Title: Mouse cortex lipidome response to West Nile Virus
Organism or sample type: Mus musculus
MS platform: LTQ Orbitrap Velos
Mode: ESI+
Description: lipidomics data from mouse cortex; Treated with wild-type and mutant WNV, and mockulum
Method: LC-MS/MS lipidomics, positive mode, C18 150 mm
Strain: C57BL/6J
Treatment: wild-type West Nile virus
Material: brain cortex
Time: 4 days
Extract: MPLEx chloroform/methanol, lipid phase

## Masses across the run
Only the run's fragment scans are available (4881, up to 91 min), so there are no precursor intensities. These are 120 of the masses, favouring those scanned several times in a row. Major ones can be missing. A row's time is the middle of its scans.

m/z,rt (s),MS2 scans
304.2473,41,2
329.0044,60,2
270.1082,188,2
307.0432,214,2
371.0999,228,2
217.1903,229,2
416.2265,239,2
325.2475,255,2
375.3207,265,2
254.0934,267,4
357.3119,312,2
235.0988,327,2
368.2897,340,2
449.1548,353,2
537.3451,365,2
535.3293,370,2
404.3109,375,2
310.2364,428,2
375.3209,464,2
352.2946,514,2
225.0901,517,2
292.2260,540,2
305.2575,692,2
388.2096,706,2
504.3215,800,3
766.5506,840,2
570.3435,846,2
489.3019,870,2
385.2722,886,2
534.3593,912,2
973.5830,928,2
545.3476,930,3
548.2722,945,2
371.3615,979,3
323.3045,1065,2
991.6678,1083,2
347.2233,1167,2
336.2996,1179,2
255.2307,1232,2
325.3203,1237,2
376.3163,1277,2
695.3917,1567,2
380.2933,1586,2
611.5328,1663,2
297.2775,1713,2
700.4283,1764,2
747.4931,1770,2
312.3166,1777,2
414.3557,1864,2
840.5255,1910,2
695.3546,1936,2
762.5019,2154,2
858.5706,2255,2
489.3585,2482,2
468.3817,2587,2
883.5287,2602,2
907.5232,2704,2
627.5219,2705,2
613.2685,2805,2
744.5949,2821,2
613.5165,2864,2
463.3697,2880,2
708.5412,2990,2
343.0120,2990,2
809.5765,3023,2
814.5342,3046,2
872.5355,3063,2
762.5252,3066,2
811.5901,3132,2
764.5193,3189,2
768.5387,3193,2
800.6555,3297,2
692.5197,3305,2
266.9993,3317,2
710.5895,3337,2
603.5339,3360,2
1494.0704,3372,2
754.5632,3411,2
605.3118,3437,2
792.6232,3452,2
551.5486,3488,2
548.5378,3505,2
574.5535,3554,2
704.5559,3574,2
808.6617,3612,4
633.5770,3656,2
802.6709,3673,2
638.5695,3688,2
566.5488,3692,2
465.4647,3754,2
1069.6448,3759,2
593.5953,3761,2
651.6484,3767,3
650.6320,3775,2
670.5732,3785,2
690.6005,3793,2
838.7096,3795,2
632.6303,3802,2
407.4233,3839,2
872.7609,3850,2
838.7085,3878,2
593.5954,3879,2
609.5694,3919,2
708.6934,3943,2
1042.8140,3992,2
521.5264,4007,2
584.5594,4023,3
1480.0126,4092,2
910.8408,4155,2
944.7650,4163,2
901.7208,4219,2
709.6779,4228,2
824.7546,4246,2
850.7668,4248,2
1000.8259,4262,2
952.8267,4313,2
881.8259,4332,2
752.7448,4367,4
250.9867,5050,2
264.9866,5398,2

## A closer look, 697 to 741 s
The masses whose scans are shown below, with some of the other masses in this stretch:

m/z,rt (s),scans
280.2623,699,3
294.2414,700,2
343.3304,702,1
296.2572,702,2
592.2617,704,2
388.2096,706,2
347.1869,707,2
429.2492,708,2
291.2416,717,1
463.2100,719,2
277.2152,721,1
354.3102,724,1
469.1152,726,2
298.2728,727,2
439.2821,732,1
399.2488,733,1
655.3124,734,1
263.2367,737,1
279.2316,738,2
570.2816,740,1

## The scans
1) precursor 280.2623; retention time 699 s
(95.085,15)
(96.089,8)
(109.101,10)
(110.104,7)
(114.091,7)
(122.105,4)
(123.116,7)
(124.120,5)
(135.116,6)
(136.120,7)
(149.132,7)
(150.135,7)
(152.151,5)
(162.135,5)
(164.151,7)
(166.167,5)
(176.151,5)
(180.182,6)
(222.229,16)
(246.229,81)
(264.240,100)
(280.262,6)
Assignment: Ion formula C18H34NO+; adduct and structure open. This scan alone may not settle the call. Some main peaks are unassigned, so the spectrum may be mixed.

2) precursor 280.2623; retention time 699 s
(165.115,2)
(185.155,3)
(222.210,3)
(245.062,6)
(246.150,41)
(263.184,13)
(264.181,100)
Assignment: Ion formula C18H34NO+; adduct and structure open. This scan alone may not settle the call. Some main peaks are unassigned, so the spectrum may be mixed.

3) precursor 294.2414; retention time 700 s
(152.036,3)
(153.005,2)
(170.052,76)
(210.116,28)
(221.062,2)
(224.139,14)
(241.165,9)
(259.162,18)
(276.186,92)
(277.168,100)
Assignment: Ion formula C18H32NO2+; adduct and structure open. This scan alone may not settle the call. Some main peaks are unassigned, so the spectrum may be mixed.

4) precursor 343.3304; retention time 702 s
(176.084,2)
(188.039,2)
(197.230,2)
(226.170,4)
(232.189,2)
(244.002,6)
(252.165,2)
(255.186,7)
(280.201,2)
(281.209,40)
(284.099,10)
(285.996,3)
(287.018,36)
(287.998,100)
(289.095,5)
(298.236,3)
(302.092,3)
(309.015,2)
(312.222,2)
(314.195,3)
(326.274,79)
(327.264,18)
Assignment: Ion formula probably C20H43N2O2+. Some main peaks are unassigned, so the spectrum may be mixed.

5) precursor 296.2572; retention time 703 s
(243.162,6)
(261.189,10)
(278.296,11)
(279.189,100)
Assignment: Ion formula probably C18H34NO2+. This ion alone may not settle the call. Some main peaks are unassigned, so the spectrum may be mixed.

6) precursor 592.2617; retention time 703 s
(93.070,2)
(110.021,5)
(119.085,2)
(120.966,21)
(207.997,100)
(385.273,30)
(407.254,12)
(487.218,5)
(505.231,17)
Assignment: Likely the lipid LPS 22:6 (C28H44NO9P, [M+Na]+). Estimated probability 0.79.
Peaks:
110.021 = C3H5NNaO2+
207.997 = C3H8NNaO6P+
385.273 = C25H37O3+
505.231 = C25H39NaO7P+

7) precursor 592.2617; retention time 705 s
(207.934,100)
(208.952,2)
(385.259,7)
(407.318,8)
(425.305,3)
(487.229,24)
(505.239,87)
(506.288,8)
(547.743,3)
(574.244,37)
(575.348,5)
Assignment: Ion formula C28H44NNaO9P+; adduct and structure open. This scan alone may not settle the call.

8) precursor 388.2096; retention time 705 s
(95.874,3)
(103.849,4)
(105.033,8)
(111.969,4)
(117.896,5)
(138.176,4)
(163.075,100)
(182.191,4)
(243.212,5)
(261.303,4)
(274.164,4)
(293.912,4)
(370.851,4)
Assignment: Ion formula probably C22H30NO5+. Estimated probability 0.84.
Peaks:
105.033 = C7H5O+
163.075 = C10H11O2+

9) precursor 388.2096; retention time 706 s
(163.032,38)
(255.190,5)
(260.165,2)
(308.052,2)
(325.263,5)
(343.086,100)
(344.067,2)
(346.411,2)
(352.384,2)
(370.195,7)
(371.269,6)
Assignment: Ion formula probably C22H30NO5+. This scan alone may not settle the call. Some main peaks are unassigned, so the spectrum may be mixed.

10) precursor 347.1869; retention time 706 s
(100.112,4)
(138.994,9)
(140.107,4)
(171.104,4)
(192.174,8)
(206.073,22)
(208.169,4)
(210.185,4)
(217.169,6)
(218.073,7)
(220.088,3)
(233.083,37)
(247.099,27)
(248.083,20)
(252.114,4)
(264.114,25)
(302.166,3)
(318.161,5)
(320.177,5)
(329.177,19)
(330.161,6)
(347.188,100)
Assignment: Ion C20H28ClN2O+, likely [M+H]+ of C20H27ClN2O; structure open. Estimated probability 0.86.
Peaks:
100.112 = C6H14N+
138.994 = C7H4ClO+
140.107 = C8H14NO+
171.104 = C12H13N+•
192.174 = C13H22N+
206.073 = C12H13ClN+
208.169 = C13H22NO+
210.185 = C13H24NO+
217.169 = C14H21N2+
218.073 = C13H13ClN+
220.088 = C13H15ClN+
233.083 = C13H14ClN2+
247.099 = C14H16ClN2+
248.083 = C14H15ClNO+
252.114 = C14H19ClNO+
264.114 = C15H19ClNO+
302.166 = C19H25ClN+
318.161 = C19H25ClNO+
320.177 = C19H27ClNO+
329.177 = C20H26ClN2+
330.161 = C20H25ClNO+
347.188 = C20H28ClN2O+ precursor

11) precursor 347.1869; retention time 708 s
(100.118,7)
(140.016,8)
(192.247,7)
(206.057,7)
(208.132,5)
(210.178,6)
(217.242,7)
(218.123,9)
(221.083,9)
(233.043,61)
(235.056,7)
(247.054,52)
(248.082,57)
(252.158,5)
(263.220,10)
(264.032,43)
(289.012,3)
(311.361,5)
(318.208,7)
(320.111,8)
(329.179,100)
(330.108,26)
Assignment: Ion formula C20H28ClN2O+; adduct and structure open. This scan alone may not settle the call.

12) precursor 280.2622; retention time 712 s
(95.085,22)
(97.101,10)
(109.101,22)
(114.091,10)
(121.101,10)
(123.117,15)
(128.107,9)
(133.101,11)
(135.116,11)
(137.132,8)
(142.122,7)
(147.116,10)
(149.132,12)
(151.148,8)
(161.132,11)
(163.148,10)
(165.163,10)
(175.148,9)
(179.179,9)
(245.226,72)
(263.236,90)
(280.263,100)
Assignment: Likely the lipid FA 18:2 amide (C18H33NO, [M+H]+). Estimated probability 0.76.
Peaks:
95.085 = C7H11+
97.101 = C7H13+
109.101 = C8H13+
114.091 = C6H12NO+
121.101 = C9H13+
123.117 = C9H15+
128.107 = C7H14NO+
133.101 = C10H13+
135.116 = C10H15+
137.132 = C10H17+
142.122 = C8H16NO+
147.116 = C11H15+
149.132 = C11H17+
151.148 = C11H19+
163.148 = C12H19+
165.163 = C12H21+
179.179 = C13H23+
245.226 = C18H29+
263.236 = C18H31O+
280.263 = C18H34NO+ precursor

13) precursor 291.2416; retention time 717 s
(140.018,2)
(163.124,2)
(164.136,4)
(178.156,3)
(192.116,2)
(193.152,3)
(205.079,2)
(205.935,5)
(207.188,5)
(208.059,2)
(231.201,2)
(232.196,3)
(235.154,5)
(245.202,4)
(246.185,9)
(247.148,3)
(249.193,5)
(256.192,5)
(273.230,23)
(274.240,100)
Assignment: Ion C18H31N2O+, likely [M+H]+ of C18H30N2O; structure open. Estimated probability 0.79.
Possible structures for C18H30N2O [M+H]+ (probability):
(NE)-N-(2-methyl-12-pyridin-3-yldodecylidene)hydroxylamine, CC(C=NO)CCCCCCCCCCc1cccnc1: 14%
(NE)-N-(13-pyridin-3-yltridecylidene)hydroxylamine, ON=CCCCCCCCCCCCCc1cccnc1: 14%
CCCC(C)CC1(C)CCN(c2ccccc2NO)CC1: 3%
not listed: 69%
Peaks:
246.185 = C16H24NO+
274.240 = C18H30N2+•

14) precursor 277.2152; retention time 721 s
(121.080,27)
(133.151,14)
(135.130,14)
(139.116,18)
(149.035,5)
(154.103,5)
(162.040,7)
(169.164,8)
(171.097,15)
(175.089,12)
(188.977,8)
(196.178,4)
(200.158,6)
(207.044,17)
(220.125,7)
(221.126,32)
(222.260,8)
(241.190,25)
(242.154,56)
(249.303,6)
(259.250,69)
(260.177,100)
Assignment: Ion formula probably C18H29O2+. Some main peaks are unassigned, so the spectrum may be mixed.

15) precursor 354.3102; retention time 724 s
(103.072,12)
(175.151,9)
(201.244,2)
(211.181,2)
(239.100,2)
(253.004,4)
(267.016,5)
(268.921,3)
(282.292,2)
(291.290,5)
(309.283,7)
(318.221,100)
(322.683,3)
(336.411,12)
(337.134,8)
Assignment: Likely siloxane background ion. This scan alone may not settle the call. Estimated probability 0.93.

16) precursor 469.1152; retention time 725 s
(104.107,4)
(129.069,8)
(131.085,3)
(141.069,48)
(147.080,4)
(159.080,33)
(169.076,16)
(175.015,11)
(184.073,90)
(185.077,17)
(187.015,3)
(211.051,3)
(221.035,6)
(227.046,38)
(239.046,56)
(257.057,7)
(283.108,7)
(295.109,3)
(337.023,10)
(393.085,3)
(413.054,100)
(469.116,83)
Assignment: Neutral losses: C4H8 to 413.054. Low-mass fragments fit 141.069 C11H9+, 129.069 C10H9+.

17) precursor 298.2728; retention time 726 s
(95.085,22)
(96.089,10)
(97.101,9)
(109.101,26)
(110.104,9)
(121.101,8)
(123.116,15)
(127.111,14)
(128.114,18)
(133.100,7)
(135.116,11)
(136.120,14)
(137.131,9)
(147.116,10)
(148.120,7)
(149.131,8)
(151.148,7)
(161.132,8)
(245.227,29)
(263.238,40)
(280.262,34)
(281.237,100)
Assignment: Ion formula C18H36NO2+; adduct and structure open.

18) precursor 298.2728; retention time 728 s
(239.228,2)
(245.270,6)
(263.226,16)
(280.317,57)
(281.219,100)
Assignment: Ion formula probably C18H36NO2+. This scan alone may not settle the call. Some main peaks are unassigned, so the spectrum may be mixed.

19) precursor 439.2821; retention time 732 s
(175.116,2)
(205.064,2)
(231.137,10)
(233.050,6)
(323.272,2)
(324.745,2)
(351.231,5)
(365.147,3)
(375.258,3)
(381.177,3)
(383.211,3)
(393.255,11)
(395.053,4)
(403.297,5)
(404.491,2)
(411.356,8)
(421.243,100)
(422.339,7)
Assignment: Ion formula probably C28H39O4+. This scan alone may not settle the call. Some main peaks are unassigned, so the spectrum may be mixed.

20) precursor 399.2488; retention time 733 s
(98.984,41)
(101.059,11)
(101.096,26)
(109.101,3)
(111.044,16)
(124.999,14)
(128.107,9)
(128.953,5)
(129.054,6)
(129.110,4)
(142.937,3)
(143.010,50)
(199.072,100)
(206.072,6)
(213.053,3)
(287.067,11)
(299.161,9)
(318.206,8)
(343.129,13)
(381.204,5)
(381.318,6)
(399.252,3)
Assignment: [M+H]+ of C18H39O7P; best candidate, uncertain: Tri(butoxyethyl)phosphate, CCCCOCCOP(=O)(OCCOCCCC)OCCOCCCC. Estimated probability 0.53. Likely class: Organic phosphoric acids and derivatives.
Possible structures for C18H39O7P [M+H]+ (probability):
Tri(butoxyethyl)phosphate, CCCCOCCOP(=O)(OCCOCCCC)OCCOCCCC: 53%
not listed: 47%
Peaks:
98.984 = H4O4P+
101.059 = C5H9O2+
101.096 = C6H13O+
111.044 = C6H7O2+
124.999 = C2H6O4P+
129.054 = C6H9O3+
143.010 = C2H8O5P+
199.072 = C6H16O5P+
299.161 = C12H28O6P+
399.252 = C18H40O7P+ precursor

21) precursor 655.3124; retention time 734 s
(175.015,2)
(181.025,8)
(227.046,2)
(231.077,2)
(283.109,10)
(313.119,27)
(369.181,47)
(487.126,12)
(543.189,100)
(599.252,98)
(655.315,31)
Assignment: Formula candidates: C40H44N2NaO5+, score 0.27. Neutral losses: C4H8 to 599.252.

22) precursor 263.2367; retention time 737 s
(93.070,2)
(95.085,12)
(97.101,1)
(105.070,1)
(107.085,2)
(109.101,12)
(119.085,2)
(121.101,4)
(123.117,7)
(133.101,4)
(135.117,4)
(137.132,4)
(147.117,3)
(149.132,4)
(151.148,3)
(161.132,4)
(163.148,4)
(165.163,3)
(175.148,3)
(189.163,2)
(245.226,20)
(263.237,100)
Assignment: Ion formula C18H31O+; adduct and structure open. Estimated probability 1.00. Likely class: Fatty Acyls.
Peaks:
93.070 = C7H9+
95.085 = C7H11+
97.101 = C7H13+
105.070 = C8H9+
107.085 = C8H11+
109.101 = C8H13+
119.085 = C9H11+
121.101 = C9H13+
123.117 = C9H15+
133.101 = C10H13+
135.117 = C10H15+
137.132 = C10H17+
147.117 = C11H15+
149.132 = C11H17+
151.148 = C11H19+
161.132 = C12H17+
163.148 = C12H19+
165.163 = C12H21+
175.148 = C13H19+
189.163 = C14H21+
245.226 = C18H29+
263.237 = C18H31O+ precursor

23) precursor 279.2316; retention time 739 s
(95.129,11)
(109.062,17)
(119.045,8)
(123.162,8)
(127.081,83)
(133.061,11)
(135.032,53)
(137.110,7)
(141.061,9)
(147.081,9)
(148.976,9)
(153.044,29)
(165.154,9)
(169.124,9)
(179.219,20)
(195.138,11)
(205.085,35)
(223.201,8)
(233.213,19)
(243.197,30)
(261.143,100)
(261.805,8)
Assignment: Ion formula C18H31O2+; adduct and structure open. This scan alone may not settle the call. Some main peaks are unassigned, so the spectrum may be mixed.

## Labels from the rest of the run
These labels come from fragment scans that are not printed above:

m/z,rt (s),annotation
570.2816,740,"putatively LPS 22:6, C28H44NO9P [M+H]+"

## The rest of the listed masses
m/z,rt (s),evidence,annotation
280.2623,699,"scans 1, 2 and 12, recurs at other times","likely FA 18:2 amide, C18H33NO [M+H]+ (perhaps background, or a peak's tail)"
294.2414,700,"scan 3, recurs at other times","probably C18H32NO2+ (the spectrum may be mixed) (perhaps background, or a peak's tail)"
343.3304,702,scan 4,tentatively C20H43N2O2+ (the spectrum may be mixed)
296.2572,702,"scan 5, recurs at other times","tentatively C18H34NO2+ (the spectrum may be mixed) (perhaps background, or a peak's tail)"
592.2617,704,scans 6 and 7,"likely LPS 22:6, C28H44NO9P [M+Na]+"
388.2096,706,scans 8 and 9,tentatively C22H30NO5+
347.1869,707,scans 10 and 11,probably C20H27ClN2O [M+H]+
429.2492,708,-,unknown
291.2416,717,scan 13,probably C18H30N2O [M+H]+
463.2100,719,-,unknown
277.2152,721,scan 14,tentatively C18H29O2+ (the spectrum may be mixed)
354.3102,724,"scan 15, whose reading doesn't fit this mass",unknown
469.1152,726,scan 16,unknown
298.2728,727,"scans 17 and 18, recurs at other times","probably C18H36NO2+ (perhaps background, or a peak's tail)"
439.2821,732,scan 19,tentatively C28H39O4+ (the spectrum may be mixed)
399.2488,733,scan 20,"tentatively Tri(butoxyethyl)phosphate, C18H39O7P [M+H]+, usually a lab contaminant"
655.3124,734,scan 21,unknown
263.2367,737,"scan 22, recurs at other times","C18H31O+ (perhaps background, or a peak's tail)"
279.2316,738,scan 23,probably C18H31O2+ (the spectrum may be mixed)